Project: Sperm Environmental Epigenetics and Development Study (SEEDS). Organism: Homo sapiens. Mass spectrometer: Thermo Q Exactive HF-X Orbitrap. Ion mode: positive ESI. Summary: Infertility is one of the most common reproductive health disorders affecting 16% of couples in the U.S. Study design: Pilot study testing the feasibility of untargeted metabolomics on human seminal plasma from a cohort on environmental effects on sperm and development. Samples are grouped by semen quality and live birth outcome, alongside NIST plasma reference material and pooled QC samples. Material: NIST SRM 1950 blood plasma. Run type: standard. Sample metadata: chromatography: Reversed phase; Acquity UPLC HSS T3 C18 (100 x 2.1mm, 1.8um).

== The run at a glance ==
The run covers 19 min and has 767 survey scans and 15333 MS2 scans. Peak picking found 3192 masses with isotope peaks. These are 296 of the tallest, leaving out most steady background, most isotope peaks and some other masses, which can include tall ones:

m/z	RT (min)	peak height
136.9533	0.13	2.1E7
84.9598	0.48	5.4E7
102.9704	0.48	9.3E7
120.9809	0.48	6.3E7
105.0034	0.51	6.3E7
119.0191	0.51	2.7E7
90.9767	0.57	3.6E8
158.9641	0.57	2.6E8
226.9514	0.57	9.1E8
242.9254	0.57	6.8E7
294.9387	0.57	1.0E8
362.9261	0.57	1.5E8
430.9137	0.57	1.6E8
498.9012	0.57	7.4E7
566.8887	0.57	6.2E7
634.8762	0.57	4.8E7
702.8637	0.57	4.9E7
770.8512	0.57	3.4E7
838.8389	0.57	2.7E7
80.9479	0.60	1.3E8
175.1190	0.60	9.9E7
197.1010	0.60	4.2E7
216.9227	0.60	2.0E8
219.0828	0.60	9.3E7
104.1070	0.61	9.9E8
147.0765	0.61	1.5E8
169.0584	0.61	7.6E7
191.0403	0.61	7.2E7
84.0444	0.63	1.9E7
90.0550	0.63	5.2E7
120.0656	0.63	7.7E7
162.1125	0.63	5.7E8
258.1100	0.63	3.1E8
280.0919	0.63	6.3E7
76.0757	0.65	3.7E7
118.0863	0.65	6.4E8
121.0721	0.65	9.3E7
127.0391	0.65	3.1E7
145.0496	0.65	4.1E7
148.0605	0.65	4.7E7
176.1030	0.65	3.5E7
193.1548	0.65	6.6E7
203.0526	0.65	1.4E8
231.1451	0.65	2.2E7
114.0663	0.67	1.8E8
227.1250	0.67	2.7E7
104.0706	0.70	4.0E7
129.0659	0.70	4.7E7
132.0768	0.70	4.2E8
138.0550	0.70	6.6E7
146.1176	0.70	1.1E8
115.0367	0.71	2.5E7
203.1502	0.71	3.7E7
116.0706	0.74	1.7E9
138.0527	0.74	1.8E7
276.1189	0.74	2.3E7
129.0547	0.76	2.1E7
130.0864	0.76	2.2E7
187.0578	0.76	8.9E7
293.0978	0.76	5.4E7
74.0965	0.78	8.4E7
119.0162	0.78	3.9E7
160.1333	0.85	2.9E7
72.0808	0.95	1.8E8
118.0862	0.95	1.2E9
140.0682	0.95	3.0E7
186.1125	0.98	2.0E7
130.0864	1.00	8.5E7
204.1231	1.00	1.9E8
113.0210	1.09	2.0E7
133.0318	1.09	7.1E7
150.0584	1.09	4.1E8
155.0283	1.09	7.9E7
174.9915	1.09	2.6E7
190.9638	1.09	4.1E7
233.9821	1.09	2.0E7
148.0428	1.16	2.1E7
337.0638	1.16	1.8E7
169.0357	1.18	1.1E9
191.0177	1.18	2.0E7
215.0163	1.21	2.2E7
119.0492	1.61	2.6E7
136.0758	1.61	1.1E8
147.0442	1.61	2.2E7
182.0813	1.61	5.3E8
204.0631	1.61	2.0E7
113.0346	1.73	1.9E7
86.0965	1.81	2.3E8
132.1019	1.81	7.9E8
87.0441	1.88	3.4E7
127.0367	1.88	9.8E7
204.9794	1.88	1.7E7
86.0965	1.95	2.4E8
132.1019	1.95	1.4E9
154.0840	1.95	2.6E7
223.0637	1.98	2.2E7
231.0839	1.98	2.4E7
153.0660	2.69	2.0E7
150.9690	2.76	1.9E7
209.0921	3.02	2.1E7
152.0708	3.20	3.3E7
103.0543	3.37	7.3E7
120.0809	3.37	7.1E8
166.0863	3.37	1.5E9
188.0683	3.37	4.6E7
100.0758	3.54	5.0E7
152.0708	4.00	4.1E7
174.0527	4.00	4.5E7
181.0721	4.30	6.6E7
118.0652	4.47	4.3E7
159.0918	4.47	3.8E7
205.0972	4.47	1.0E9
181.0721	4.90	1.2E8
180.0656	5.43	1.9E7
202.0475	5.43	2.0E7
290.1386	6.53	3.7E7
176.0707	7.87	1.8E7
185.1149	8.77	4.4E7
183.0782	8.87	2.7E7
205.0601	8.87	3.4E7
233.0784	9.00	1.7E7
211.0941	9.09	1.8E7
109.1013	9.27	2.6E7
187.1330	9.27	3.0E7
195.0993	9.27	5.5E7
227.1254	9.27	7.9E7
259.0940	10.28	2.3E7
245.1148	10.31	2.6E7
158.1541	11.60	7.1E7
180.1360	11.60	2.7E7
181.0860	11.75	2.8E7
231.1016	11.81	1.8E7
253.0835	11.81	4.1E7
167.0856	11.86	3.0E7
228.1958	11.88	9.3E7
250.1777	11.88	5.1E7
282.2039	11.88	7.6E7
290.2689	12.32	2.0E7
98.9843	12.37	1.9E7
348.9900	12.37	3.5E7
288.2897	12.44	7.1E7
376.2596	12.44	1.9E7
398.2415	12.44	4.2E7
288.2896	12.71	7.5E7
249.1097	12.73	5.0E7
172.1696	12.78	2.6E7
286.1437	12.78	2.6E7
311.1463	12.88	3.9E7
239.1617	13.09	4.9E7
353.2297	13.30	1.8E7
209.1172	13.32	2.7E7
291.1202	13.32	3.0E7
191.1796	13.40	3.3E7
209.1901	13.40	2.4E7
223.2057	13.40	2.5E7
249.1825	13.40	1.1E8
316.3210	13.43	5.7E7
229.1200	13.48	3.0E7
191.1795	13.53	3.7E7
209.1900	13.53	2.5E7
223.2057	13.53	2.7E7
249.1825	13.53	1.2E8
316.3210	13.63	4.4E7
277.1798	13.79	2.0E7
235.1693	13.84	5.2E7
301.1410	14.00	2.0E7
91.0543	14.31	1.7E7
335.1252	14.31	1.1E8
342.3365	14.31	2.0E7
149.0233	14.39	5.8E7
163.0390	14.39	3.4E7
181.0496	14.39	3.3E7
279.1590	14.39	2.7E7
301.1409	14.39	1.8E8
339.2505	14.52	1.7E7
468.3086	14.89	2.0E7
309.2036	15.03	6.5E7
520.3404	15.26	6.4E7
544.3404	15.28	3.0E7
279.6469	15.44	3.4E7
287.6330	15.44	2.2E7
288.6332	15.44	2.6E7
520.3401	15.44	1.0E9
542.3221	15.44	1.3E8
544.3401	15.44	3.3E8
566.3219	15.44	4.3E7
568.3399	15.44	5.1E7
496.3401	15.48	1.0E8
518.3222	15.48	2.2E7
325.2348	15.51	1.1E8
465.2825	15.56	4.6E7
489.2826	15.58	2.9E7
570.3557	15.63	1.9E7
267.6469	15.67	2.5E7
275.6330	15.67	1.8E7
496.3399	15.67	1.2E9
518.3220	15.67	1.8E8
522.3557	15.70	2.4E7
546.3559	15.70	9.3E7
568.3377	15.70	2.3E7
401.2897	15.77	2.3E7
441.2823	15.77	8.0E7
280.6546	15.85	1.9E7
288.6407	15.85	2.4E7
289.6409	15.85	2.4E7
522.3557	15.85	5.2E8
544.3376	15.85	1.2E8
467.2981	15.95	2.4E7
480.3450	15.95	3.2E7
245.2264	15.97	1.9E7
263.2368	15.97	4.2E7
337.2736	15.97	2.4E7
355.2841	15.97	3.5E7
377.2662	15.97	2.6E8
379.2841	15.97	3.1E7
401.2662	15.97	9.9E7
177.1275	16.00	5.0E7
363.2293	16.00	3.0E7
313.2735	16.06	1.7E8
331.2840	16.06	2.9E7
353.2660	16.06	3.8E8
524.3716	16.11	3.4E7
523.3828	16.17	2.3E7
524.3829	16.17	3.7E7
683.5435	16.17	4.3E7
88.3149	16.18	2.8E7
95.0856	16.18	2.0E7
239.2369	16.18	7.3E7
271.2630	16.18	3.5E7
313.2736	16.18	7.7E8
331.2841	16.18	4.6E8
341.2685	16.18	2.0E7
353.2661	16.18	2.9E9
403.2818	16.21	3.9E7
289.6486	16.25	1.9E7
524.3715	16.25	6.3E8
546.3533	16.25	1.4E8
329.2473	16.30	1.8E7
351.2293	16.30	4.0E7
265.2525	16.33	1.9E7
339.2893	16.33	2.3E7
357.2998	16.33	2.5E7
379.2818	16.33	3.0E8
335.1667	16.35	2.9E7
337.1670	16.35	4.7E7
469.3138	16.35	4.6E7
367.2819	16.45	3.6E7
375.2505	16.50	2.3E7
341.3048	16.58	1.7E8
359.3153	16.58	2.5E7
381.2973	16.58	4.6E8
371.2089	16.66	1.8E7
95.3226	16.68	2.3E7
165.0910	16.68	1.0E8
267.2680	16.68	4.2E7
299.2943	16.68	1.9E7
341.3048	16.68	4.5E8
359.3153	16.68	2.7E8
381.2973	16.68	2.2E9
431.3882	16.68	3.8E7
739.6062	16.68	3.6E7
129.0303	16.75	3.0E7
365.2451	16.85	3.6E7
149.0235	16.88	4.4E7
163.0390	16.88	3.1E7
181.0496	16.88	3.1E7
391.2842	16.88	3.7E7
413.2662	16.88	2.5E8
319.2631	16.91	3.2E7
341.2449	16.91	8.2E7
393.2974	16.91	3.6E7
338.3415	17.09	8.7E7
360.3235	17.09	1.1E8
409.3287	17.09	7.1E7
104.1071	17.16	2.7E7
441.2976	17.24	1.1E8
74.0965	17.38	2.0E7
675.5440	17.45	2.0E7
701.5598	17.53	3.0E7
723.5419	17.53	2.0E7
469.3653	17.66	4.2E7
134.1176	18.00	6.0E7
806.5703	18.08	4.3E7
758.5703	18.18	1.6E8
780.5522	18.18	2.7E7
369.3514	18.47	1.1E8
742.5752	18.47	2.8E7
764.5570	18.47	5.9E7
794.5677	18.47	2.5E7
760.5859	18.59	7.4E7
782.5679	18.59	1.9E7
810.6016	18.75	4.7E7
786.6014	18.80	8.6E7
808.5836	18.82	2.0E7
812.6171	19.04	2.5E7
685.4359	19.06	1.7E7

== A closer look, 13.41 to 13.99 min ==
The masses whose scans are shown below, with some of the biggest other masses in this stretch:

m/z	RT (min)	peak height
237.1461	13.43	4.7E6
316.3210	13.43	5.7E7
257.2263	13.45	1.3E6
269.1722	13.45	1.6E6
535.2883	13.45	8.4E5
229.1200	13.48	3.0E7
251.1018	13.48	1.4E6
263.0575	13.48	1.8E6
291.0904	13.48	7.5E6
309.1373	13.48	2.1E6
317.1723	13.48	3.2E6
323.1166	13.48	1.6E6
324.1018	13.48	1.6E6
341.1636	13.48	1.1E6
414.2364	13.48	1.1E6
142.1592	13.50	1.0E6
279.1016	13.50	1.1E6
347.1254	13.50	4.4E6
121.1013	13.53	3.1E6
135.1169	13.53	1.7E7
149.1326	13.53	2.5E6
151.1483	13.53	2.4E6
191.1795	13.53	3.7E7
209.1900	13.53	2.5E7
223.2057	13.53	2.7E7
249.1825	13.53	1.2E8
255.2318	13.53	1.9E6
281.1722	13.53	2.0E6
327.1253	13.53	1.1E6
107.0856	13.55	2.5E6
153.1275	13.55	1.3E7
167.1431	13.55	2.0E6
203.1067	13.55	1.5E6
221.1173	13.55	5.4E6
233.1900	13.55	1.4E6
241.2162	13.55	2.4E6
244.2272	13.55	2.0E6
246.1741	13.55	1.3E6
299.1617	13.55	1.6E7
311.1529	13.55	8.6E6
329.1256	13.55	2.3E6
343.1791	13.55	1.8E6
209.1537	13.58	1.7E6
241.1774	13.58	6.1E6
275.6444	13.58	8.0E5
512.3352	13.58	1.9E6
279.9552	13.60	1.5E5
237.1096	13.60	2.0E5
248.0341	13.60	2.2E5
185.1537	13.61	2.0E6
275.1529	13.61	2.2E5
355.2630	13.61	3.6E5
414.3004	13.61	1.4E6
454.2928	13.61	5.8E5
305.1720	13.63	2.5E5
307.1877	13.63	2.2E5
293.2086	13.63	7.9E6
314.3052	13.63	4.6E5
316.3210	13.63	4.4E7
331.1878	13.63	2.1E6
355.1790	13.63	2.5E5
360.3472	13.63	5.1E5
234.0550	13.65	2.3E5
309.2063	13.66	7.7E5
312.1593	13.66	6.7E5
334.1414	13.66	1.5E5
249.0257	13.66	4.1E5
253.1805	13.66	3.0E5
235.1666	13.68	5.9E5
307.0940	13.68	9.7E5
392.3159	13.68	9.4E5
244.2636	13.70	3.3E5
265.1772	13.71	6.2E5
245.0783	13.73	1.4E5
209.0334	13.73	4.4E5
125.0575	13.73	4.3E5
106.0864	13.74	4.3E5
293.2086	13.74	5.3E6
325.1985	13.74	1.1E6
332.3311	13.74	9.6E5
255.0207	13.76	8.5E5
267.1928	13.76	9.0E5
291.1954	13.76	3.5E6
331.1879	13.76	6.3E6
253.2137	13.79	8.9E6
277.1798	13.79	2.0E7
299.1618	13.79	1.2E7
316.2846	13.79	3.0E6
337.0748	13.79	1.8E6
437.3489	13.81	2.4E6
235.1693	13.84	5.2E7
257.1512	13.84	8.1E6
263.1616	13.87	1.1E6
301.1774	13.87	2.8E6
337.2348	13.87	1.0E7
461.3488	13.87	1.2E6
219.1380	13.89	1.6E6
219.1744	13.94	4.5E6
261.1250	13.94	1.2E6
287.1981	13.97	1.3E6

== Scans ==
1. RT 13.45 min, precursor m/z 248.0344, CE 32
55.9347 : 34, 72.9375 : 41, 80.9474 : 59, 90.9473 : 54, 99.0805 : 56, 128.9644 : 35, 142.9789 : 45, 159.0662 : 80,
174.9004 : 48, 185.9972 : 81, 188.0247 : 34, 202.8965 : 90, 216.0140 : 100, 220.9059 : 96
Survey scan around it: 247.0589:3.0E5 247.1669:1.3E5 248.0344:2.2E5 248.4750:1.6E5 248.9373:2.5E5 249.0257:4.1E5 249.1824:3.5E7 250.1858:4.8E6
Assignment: Likely inorganic or metal-containing ion. The spectrum may be mixed.

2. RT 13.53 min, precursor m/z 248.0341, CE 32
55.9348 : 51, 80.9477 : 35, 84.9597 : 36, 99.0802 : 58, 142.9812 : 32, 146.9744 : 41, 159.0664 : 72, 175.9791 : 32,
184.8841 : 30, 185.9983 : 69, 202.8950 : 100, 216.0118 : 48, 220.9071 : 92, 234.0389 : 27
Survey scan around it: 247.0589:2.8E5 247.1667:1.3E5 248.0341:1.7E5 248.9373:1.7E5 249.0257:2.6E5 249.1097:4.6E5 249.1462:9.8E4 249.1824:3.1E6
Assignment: Likely inorganic or metal-containing ion. The spectrum may be mixed.

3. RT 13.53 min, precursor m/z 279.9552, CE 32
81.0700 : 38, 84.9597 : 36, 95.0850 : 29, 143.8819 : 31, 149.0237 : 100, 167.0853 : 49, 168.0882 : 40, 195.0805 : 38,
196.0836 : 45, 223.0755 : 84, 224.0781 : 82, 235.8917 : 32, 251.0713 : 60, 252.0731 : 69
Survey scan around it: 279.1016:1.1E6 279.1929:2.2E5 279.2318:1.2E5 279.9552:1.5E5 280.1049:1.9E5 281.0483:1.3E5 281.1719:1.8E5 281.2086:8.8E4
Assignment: Likely inorganic or metal-containing ion. This scan alone may not settle the call. The spectrum may be mixed.

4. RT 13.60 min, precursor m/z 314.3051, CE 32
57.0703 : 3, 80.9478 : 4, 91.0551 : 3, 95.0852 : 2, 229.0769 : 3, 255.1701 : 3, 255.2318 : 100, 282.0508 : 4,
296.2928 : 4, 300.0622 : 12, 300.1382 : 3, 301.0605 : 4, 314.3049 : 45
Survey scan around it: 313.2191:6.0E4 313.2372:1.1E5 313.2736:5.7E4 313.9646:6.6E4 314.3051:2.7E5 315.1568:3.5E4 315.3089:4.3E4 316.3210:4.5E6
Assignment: Ion formula C19H40NO2+; adduct and structure open. This scan alone may not settle the call.
Peak formulas, by exact mass: 255.2318 = C16H31O2+ (loss of C3H9N); 314.3049 = C19H40NO2+ precursor

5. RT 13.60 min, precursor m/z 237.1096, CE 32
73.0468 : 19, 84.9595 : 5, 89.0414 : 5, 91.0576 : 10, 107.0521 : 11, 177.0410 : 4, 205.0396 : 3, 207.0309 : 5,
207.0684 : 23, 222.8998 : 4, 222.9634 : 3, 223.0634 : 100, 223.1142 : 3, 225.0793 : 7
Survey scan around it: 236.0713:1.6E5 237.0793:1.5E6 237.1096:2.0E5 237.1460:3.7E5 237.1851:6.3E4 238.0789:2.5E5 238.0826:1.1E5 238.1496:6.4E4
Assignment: Likely siloxane background ion. The spectrum may be mixed.

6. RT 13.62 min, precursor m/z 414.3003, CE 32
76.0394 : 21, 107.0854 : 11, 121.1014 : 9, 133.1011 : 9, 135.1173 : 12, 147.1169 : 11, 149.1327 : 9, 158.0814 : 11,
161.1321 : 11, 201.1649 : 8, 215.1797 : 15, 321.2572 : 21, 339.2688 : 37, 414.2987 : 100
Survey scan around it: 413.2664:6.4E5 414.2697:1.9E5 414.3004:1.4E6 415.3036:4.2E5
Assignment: Ion formula C26H40NO3+; adduct and structure open. Likely class: Steroids and steroid derivatives.
Peak formulas, by exact mass: 76.0394 = C2H6NO2+; 107.0854 = C8H11+; 121.1014 = C9H13+; 133.1011 = C10H13+; 135.1173 = C10H15+; 147.1169 = C11H15+; 149.1327 = C11H17+; 158.0814 = C7H12NO3+; 161.1321 = C12H17+; 201.1649 = C15H21+; 215.1797 = C16H23+; 321.2572 = C24H33+ (loss of C2H7NO3); 339.2688 = C24H35O+ (loss of C2H5NO2); 414.2987 = C26H40NO3+ precursor

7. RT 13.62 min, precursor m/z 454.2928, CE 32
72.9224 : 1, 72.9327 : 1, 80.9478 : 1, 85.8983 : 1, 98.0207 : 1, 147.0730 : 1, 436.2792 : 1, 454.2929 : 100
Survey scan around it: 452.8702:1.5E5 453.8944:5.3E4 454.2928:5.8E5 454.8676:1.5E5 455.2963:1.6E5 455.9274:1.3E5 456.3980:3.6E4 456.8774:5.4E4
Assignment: Ion formula C26H41NNaO4+; adduct and structure open. Another ion of the same compound would help confirm this.

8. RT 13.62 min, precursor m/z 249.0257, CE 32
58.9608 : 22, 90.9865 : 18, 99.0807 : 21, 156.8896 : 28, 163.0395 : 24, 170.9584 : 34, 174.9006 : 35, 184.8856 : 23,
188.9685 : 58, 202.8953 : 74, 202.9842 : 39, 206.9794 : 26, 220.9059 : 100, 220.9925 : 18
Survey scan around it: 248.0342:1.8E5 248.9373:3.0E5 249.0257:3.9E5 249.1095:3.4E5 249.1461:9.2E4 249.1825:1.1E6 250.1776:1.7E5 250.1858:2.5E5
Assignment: Likely inorganic or metal-containing ion. The spectrum may be mixed.

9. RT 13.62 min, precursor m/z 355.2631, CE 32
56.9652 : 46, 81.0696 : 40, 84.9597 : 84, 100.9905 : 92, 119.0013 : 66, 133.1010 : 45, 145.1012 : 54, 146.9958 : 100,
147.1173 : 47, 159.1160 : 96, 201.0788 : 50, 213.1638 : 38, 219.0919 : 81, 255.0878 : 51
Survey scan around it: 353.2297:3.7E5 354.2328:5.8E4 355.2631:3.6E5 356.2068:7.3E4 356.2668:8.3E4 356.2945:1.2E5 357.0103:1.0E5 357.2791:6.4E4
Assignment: Fragments with one fitting formula: 147.1173 C11H15+, 145.1012 C11H13+, 133.1010 C10H13+, 81.0696 C6H9+. No confident formula. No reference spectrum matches.

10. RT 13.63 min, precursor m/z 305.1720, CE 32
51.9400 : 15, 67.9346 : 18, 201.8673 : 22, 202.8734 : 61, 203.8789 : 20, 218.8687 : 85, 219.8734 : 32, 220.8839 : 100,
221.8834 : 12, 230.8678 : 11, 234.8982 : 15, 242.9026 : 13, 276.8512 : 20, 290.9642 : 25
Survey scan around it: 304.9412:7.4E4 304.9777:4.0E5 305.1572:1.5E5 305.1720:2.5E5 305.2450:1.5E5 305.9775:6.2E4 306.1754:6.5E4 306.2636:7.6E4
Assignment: Tentative composition C16H26NaO4+. Another ion of the same compound would help confirm this. Much of the strong signal is not assigned to this ion. The spectrum may be mixed.

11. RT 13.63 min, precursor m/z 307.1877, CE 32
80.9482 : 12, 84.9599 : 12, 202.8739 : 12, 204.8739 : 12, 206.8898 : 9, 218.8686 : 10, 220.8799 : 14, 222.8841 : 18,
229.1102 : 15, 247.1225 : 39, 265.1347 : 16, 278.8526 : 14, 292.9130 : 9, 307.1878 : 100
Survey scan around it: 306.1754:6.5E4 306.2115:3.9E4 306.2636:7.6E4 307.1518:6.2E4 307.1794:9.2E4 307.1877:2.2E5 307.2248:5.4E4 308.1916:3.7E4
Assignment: Tentative composition C16H28NaO4+. Another ion of the same compound would help confirm this. Much of the strong signal is not assigned to this ion.

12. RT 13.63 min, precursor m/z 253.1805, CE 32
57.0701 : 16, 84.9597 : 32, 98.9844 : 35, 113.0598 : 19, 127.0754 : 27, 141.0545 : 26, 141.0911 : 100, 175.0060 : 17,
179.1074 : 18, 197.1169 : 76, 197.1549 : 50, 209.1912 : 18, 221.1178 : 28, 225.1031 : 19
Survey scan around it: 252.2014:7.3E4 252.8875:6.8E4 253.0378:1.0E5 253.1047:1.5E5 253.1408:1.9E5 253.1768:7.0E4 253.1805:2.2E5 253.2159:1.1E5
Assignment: C15H25O3+; most likely C15H24O3 as [M+H]+. No structure assigned. The spectrum may be mixed.
Peak formulas, by exact mass: 57.0701 = C4H9+; 113.0598 = C6H9O2+; 127.0754 = C7H11O2+; 141.0545 = C7H9O3+; 141.0911 = C8H13O2+; 179.1074 = C11H15O2+ (loss of C4H10O); 197.1169 = C11H17O3+ (loss of C4H8)

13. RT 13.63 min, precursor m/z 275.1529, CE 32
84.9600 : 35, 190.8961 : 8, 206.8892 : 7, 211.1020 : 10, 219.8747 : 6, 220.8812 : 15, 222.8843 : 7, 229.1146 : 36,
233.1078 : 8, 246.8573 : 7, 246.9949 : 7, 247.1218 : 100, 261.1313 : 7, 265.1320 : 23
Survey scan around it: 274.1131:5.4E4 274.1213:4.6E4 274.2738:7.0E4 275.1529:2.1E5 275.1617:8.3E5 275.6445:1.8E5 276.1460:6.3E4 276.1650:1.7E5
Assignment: Likely metal adduct ion. The spectrum may be mixed.

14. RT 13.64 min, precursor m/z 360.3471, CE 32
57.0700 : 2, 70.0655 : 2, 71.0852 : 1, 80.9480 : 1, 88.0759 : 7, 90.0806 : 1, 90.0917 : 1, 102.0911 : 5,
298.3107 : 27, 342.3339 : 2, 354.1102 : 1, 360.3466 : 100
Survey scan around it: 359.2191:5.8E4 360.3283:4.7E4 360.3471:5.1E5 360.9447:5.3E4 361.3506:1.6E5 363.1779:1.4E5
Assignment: C21H46NO3+; most likely C21H45NO3 as [M+H]+. No structure assigned. Likely class: Organonitrogen compounds.
Peak formulas, by exact mass: 57.0700 = C4H9+; 70.0655 = C4H8N+; 88.0759 = C4H10NO+; 102.0911 = C5H12NO+; 298.3107 = C19H40NO+ (loss of C2H6O2); 360.3466 = C21H46NO3+ precursor
Candidates for C21H45NO3 [M+H]+, with the chance of each: 0.22 CCCCCCCCCCCCCCCN(CCO)CCOCCO (in silico); 0.78 none of these

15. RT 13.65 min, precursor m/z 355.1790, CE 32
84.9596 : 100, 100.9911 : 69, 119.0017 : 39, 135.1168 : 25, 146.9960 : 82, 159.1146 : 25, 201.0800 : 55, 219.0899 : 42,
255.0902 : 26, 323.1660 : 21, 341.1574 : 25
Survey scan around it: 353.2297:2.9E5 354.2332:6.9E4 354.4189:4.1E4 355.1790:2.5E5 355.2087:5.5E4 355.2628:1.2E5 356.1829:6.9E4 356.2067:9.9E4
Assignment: Probably not a sample metabolite as such: calcium adduct ion, CaC17H31O5+.

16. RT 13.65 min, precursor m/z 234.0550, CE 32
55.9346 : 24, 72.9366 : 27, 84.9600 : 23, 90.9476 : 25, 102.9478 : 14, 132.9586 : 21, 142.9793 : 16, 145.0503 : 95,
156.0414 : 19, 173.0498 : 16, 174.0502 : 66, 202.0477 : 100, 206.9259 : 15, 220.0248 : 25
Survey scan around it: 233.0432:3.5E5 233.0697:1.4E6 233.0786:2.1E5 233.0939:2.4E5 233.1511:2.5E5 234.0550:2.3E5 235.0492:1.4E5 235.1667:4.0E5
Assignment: No confident formula. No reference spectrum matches.

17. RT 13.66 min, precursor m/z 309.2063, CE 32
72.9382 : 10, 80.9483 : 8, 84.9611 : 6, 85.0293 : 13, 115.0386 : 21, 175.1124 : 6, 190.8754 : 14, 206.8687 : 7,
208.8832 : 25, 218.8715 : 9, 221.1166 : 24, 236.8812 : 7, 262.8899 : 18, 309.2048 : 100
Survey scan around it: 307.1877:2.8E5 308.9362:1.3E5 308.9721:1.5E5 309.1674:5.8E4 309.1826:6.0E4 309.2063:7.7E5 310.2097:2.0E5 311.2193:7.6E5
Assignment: Ion formula C18H29O4+; adduct and structure open. This scan alone may not settle the call.

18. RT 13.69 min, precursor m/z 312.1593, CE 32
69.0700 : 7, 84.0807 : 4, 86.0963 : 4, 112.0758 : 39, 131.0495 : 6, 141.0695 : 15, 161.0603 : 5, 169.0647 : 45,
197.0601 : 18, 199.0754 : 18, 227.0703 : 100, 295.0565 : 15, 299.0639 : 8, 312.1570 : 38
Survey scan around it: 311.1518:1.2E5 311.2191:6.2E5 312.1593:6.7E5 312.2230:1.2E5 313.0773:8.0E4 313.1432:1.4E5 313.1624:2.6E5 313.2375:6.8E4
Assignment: [M+H]+ of C19H21NO3, probably Piperettine, O=C(C=CC=CC=Cc1ccc2c(c1)OCO2)N1CCCCC1.
Peak formulas, by exact mass: 69.0700 = C5H9+; 84.0807 = C5H10N+ tetrahydropyridinium (piperidine type); 112.0758 = C6H10NO+; 131.0495 = C9H7O+; 141.0695 = C11H9+; 161.0603 = C10H9O2+; 169.0647 = C12H9O+; 197.0601 = C13H9O2+; 199.0754 = C13H11O2+; 227.0703 = C14H11O3+ (loss of C5H11N); 312.1570 = C19H22NO3+ precursor
Candidates for C19H21NO3 [M+H]+, with the chance of each: 0.71 Piperettine, O=C(C=CC=CC=Cc1ccc2c(c1)OCO2)N1CCCCC1; 0.29 none of these

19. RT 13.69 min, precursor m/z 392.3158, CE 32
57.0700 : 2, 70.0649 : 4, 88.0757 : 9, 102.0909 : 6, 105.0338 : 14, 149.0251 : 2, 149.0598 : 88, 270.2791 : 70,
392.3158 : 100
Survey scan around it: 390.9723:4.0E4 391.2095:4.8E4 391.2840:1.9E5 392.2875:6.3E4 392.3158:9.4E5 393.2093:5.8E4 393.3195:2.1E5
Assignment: Tentative composition C24H42NO3+.
Peak formulas, by exact mass: 70.0649 = C4H8N+; 88.0757 = C4H10NO+; 102.0909 = C5H12NO+; 105.0338 = C7H5O+; 149.0598 = C9H9O2+; 270.2791 = C17H36NO+; 392.3158 = C24H42NO3+ precursor
Candidates for C24H41NO3 [M+H]+, with the chance of each: 0.19 CCCCCCCCCCCCCN(CCO)CCOC(=O)c1ccccc1 (in silico); 0.81 none of these

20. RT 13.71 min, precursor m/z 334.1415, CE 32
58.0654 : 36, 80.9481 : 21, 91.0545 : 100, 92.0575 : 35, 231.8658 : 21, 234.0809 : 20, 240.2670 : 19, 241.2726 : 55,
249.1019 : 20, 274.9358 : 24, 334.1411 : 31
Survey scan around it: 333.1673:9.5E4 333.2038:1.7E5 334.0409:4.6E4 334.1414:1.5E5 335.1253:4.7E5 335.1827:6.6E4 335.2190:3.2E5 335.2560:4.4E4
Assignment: Appears at about the same time as scan 18, and together they fit one molecule, C19H21NO3, as [M+H]+ there and [M+Na]+ here. That would make the ion C19H21NNaO3+.

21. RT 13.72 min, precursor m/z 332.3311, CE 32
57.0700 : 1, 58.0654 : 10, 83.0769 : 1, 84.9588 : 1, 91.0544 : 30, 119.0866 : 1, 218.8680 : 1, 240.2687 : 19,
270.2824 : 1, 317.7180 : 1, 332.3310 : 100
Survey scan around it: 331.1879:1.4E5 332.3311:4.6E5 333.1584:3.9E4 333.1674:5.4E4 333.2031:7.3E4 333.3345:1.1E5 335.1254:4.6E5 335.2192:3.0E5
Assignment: Ion formula C23H42N+; adduct and structure open. Likely class: Benzene and substituted derivatives.
Peak formulas, by exact mass: 58.0654 = C3H8N+; 91.0544 = C7H7+; 240.2687 = C16H34N+ (loss of C7H8); 332.3310 = C23H42N+ precursor

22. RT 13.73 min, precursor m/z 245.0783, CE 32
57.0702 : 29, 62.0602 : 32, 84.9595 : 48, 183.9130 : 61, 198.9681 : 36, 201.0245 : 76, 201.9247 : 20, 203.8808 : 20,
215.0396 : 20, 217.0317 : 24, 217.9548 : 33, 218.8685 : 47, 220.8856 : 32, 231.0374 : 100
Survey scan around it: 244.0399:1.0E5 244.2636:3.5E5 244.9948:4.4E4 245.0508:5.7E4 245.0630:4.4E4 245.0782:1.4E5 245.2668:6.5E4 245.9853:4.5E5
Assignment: Fragments with one fitting formula: 62.0602 C2H8NO+, 57.0702 C4H9+. No confident formula. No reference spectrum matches. The spectrum may be mixed.

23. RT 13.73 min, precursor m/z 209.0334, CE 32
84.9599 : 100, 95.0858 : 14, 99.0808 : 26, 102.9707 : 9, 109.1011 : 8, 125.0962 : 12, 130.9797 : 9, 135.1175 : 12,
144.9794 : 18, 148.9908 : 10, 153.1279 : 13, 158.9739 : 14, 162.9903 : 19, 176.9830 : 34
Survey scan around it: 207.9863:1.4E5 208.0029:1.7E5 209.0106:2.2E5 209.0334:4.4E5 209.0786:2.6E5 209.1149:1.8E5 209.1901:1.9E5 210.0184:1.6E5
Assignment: Likely inorganic or metal-containing ion. The spectrum may be mixed.

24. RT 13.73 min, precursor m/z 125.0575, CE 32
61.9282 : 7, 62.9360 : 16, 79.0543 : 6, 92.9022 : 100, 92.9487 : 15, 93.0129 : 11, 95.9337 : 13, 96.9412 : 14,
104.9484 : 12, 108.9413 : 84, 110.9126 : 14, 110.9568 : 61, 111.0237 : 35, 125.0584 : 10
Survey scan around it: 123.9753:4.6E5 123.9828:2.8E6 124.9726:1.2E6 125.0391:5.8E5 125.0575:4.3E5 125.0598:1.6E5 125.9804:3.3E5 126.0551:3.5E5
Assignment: No confident formula. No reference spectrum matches. The spectrum may be mixed.

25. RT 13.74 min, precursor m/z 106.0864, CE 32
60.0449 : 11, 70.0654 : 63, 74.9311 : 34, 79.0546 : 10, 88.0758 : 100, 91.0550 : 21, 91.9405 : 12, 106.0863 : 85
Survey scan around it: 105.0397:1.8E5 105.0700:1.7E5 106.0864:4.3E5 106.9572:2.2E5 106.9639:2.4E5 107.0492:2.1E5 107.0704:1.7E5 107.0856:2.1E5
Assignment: [M+H]+ of C4H11NO2, probably Diethanolamine, OCCNCCO. Likely class: Organonitrogen compounds.
Peak formulas, by exact mass: 60.0449 = C2H6NO+ (loss of C2H6O); 70.0654 = C4H8N+ (loss of 2 H2O); 88.0758 = C4H10NO+ (loss of H2O); 106.0863 = C4H12NO2+ precursor
Candidates for C4H11NO2 [M+H]+, with the chance of each: 0.88 Diethanolamine, OCCNCCO; 0.12 none of these

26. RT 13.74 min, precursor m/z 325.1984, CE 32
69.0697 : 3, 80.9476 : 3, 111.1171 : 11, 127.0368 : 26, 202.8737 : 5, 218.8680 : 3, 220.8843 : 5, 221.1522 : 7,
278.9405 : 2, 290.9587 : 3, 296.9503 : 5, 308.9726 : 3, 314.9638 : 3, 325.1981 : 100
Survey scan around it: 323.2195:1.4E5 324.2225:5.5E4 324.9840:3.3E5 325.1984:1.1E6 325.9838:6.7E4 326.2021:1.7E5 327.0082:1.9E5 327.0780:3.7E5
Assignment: C16H30NaO5+; most likely C16H30O5 as [M+Na]+. No structure assigned. Likely class: Carboxylic acids and derivatives.
Peak formulas, by exact mass: 69.0697 = C5H9+; 111.1171 = C8H15+; 127.0368 = C4H8NaO3+; 221.1522 = C12H22NaO2+; 325.1981 = C16H30NaO5+ precursor
Candidates for C16H30O5 [M+Na]+, with the chance of each: 0.07 CC(C)C(=O)OCC(C)(C)C(OC(=O)C(C)(C)O)C(C)C (in silico); 0.03 CC(C)C(=O)OC(C(C)C)C(C)(C)COC(=O)C(C)(C)O (in silico); 0.90 none of these

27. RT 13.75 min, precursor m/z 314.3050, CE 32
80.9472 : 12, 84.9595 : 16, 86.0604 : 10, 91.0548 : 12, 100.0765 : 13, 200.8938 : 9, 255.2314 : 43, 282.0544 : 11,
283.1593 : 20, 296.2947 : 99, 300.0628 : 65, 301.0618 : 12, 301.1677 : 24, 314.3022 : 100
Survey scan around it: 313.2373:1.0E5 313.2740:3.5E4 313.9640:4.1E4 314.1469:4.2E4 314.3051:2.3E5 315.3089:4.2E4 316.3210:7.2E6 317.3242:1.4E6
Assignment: Mass differences fit H2O to 296.2947, C3H9N to 255.2314. Fragments with one fitting formula: 91.0548 C7H7+, 86.0604 C4H8NO+. No confident formula. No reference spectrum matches.

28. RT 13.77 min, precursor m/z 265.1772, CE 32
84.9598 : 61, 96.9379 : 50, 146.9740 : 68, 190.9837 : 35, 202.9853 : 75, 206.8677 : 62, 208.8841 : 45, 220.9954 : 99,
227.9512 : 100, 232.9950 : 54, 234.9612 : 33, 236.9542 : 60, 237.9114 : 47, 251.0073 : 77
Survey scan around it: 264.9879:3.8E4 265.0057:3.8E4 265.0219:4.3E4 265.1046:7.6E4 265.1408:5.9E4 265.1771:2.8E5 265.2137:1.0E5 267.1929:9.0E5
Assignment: No confident formula. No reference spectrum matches. The spectrum may be mixed.

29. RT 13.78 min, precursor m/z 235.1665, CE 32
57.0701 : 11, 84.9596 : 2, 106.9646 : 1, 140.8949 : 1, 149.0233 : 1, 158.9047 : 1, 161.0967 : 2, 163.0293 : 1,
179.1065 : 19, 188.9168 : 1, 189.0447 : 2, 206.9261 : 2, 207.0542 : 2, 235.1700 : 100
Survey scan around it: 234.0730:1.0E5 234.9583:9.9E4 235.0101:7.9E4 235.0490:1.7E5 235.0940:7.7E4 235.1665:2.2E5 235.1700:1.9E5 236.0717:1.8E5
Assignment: C15H23O2+; most likely C15H22O2 as [M+H]+. No structure assigned. The spectrum may be mixed.
Peak formulas, by exact mass: 57.0701 = C4H9+; 161.0967 = C11H13O+ (loss of C4H10O); 179.1065 = C11H15O2+ (loss of C4H8); 235.1700 = C15H23O2+ precursor

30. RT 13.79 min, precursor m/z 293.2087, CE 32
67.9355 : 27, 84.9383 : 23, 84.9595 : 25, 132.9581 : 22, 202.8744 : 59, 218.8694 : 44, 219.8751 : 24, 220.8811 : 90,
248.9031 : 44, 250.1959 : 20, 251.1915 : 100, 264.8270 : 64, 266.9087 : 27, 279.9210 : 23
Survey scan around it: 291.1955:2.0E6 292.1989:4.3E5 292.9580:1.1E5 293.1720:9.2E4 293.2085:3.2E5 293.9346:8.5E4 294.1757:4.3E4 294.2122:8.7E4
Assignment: Likely inorganic or metal-containing ion. This scan alone may not settle the call.

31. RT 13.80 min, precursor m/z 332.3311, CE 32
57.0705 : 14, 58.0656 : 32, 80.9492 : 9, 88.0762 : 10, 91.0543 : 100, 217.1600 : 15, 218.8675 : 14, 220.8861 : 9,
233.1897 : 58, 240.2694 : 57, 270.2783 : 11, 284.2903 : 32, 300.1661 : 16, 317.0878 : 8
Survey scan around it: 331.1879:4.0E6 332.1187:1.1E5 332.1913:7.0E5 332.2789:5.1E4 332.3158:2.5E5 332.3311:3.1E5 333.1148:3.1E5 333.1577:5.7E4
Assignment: Fragments with one fitting formula: 91.0543 C7H7+, 88.0762 C4H10NO+, 58.0656 C3H8N+. Possible markers: 91.0543 (benzyl or tropylium). No confident formula. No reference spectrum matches. The spectrum may be mixed.

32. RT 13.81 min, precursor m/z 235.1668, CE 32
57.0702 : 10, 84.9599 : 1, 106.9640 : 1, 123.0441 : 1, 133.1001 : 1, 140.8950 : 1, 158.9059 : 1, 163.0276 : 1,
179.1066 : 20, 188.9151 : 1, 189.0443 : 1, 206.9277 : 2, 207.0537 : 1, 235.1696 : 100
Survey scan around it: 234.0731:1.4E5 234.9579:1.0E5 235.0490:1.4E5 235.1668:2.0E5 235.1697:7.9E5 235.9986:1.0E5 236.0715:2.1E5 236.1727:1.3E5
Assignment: C15H23O2+; most likely C15H22O2 as [M+H]+. No structure assigned. The spectrum may be mixed.
Peak formulas, by exact mass: 57.0702 = C4H9+; 123.0441 = C7H7O2+; 179.1066 = C11H15O2+ (loss of C4H8); 235.1696 = C15H23O2+ precursor

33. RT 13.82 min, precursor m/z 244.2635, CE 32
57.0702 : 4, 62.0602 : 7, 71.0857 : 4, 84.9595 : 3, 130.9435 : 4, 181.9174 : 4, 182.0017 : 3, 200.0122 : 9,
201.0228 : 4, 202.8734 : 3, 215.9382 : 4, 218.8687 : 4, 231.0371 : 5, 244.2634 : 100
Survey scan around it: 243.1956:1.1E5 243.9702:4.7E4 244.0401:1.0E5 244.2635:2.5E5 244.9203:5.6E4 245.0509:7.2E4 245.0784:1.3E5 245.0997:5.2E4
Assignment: C15H34NO+; most likely C15H33NO as [M+H]+. No structure assigned. The spectrum may be mixed.

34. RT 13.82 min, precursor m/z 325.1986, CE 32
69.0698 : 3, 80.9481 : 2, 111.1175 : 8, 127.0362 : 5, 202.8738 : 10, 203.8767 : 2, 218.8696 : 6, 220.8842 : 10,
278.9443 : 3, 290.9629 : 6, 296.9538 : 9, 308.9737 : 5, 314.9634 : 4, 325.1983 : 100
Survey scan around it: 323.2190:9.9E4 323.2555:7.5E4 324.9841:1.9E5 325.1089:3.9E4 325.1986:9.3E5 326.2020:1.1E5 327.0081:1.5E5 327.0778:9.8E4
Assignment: C16H30NaO5+; most likely C16H30O5 as [M+Na]+. No structure assigned.

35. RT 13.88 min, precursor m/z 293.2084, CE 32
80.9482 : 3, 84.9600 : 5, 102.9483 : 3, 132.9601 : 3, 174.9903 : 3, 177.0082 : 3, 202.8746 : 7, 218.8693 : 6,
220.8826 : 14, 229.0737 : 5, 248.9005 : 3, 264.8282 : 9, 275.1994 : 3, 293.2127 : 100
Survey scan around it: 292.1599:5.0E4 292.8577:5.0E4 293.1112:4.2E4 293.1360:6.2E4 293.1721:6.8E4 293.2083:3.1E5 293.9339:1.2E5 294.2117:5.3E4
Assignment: Likely inorganic or metal-containing ion. The spectrum may be mixed.

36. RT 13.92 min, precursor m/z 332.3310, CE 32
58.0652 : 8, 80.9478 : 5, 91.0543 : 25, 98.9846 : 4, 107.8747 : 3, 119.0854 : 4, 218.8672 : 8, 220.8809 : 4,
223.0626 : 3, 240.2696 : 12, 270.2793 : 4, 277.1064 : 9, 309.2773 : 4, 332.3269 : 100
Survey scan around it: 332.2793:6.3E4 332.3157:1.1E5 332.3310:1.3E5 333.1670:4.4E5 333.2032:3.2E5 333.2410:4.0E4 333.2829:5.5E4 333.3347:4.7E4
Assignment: Fragments with one fitting formula: 119.0854 C9H11+, 91.0543 C7H7+, 58.0652 C3H8N+. Possible markers: 91.0543 (benzyl or tropylium). No confident formula. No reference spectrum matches. The spectrum may be mixed.

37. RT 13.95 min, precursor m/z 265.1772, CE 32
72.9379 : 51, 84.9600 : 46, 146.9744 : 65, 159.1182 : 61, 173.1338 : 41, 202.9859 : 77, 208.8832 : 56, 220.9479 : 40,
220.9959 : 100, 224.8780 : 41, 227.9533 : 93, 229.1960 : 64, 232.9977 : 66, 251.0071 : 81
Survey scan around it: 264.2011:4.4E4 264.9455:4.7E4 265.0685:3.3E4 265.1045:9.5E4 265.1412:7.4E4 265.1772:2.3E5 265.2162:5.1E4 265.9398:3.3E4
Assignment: No confident formula. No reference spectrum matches. The spectrum may be mixed.

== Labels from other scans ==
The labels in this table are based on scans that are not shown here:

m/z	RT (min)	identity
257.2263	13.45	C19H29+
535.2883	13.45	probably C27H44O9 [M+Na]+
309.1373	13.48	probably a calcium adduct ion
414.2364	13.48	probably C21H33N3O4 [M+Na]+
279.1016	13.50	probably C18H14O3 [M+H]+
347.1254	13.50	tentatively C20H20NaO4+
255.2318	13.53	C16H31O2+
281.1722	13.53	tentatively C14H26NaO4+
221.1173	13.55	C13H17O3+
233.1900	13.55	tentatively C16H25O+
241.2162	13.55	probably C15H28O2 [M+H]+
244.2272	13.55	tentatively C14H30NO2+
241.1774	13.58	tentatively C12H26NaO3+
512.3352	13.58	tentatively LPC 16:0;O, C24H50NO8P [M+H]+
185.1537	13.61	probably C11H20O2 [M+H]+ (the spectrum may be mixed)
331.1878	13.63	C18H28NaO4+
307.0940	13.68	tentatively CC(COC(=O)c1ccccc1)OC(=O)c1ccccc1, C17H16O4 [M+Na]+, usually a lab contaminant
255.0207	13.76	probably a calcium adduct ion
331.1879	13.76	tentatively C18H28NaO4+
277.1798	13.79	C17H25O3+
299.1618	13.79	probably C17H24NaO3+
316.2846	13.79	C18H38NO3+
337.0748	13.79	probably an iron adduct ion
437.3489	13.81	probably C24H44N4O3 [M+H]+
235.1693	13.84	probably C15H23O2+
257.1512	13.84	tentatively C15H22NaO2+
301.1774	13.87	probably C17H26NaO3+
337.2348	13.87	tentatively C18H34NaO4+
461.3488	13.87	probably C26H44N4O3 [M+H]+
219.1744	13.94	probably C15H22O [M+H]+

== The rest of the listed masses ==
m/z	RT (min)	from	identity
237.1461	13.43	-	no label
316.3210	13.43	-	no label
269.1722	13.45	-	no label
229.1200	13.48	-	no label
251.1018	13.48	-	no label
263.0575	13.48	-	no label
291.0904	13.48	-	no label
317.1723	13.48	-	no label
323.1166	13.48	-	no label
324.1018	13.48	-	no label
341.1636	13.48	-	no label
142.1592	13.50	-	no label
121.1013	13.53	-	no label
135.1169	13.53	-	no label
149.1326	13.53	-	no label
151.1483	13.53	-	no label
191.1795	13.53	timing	probably [M+H-2H2O]+ of the molecule that gives 244.2272 (tentatively C14H26O2)
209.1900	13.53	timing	probably [M+H-H2O]+ of the molecule that gives 244.2272 (tentatively C14H26O2)
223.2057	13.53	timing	probably [M+H-H2O]+ of the molecule that gives 241.2162 (C15H28O2)
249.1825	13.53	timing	probably [M+Na]+ of the molecule that gives 244.2272 (tentatively C14H26O2)
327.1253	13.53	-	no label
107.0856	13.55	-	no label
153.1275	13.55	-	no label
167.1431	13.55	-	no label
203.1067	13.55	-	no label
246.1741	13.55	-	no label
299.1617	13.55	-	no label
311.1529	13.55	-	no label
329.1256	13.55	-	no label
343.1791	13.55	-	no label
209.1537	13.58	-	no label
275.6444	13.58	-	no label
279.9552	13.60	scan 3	probably an inorganic or metal-containing ion
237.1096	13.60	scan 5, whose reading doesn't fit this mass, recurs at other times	no label (perhaps background, or a peak's tail)
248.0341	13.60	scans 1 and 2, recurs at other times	probably an inorganic or metal-containing ion (perhaps background, or a peak's tail)
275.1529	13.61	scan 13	probably a metal adduct ion
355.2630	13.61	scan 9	no label
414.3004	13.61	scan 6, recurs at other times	C26H40NO3+ (perhaps background, or a peak's tail)
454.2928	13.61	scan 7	probably C26H41NNaO4+
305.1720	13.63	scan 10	tentatively C16H26NaO4+ (the spectrum may be mixed)
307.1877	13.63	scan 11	tentatively C16H28NaO4+ (the spectrum may be mixed)
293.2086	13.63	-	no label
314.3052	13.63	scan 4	probably C19H40NO2+
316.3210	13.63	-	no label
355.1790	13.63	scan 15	probably a calcium adduct ion
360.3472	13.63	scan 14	probably C21H45NO3 [M+H]+
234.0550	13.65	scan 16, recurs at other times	no label (perhaps background, or a peak's tail)
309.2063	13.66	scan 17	probably C18H29O4+
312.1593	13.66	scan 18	likely Piperettine, C19H21NO3 [M+H]+
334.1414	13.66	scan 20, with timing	probably [M+Na]+ of the molecule that gives 312.1593 (likely Piperettine)
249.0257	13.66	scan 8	probably an inorganic or metal-containing ion
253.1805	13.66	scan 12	probably C15H24O3 [M+H]+ (the spectrum may be mixed)
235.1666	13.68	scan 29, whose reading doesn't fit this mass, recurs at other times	no label (perhaps background, or a peak's tail)
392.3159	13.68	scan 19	tentatively C24H42NO3+
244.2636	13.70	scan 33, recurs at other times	probably C15H33NO [M+H]+ (the spectrum may be mixed) (perhaps background, or a peak's tail)
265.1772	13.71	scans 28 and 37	no label
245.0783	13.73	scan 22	no label
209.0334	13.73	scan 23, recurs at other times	probably an inorganic or metal-containing ion (perhaps background, or a peak's tail)
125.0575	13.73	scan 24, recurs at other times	no label (perhaps background, or a peak's tail)
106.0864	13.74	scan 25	likely Diethanolamine, C4H11NO2 [M+H]+, usually a lab contaminant
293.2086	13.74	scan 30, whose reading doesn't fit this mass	no label
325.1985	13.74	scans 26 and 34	probably C16H30O5 [M+Na]+
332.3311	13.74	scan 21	C23H42N+
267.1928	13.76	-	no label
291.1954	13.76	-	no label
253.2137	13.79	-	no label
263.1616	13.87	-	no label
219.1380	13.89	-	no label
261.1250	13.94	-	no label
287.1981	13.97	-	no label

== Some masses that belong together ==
- At 13.55 min, 2 masses probably come from one molecule, C15H28O2: 241.2162 [M+H]+ and 223.2057 [M+H-H2O]+.
- At 13.55 min, 4 masses probably come from one molecule, C14H26O2: 244.2272 [M+NH4]+, 249.1825 [M+Na]+, 209.1900 [M+H-H2O]+ and 191.1795 [M+H-2H2O]+.
- At 13.66 min, 2 masses probably come from one molecule, likely Piperettine (C19H21NO3): 312.1593 [M+H]+ and 334.1414 [M+Na]+.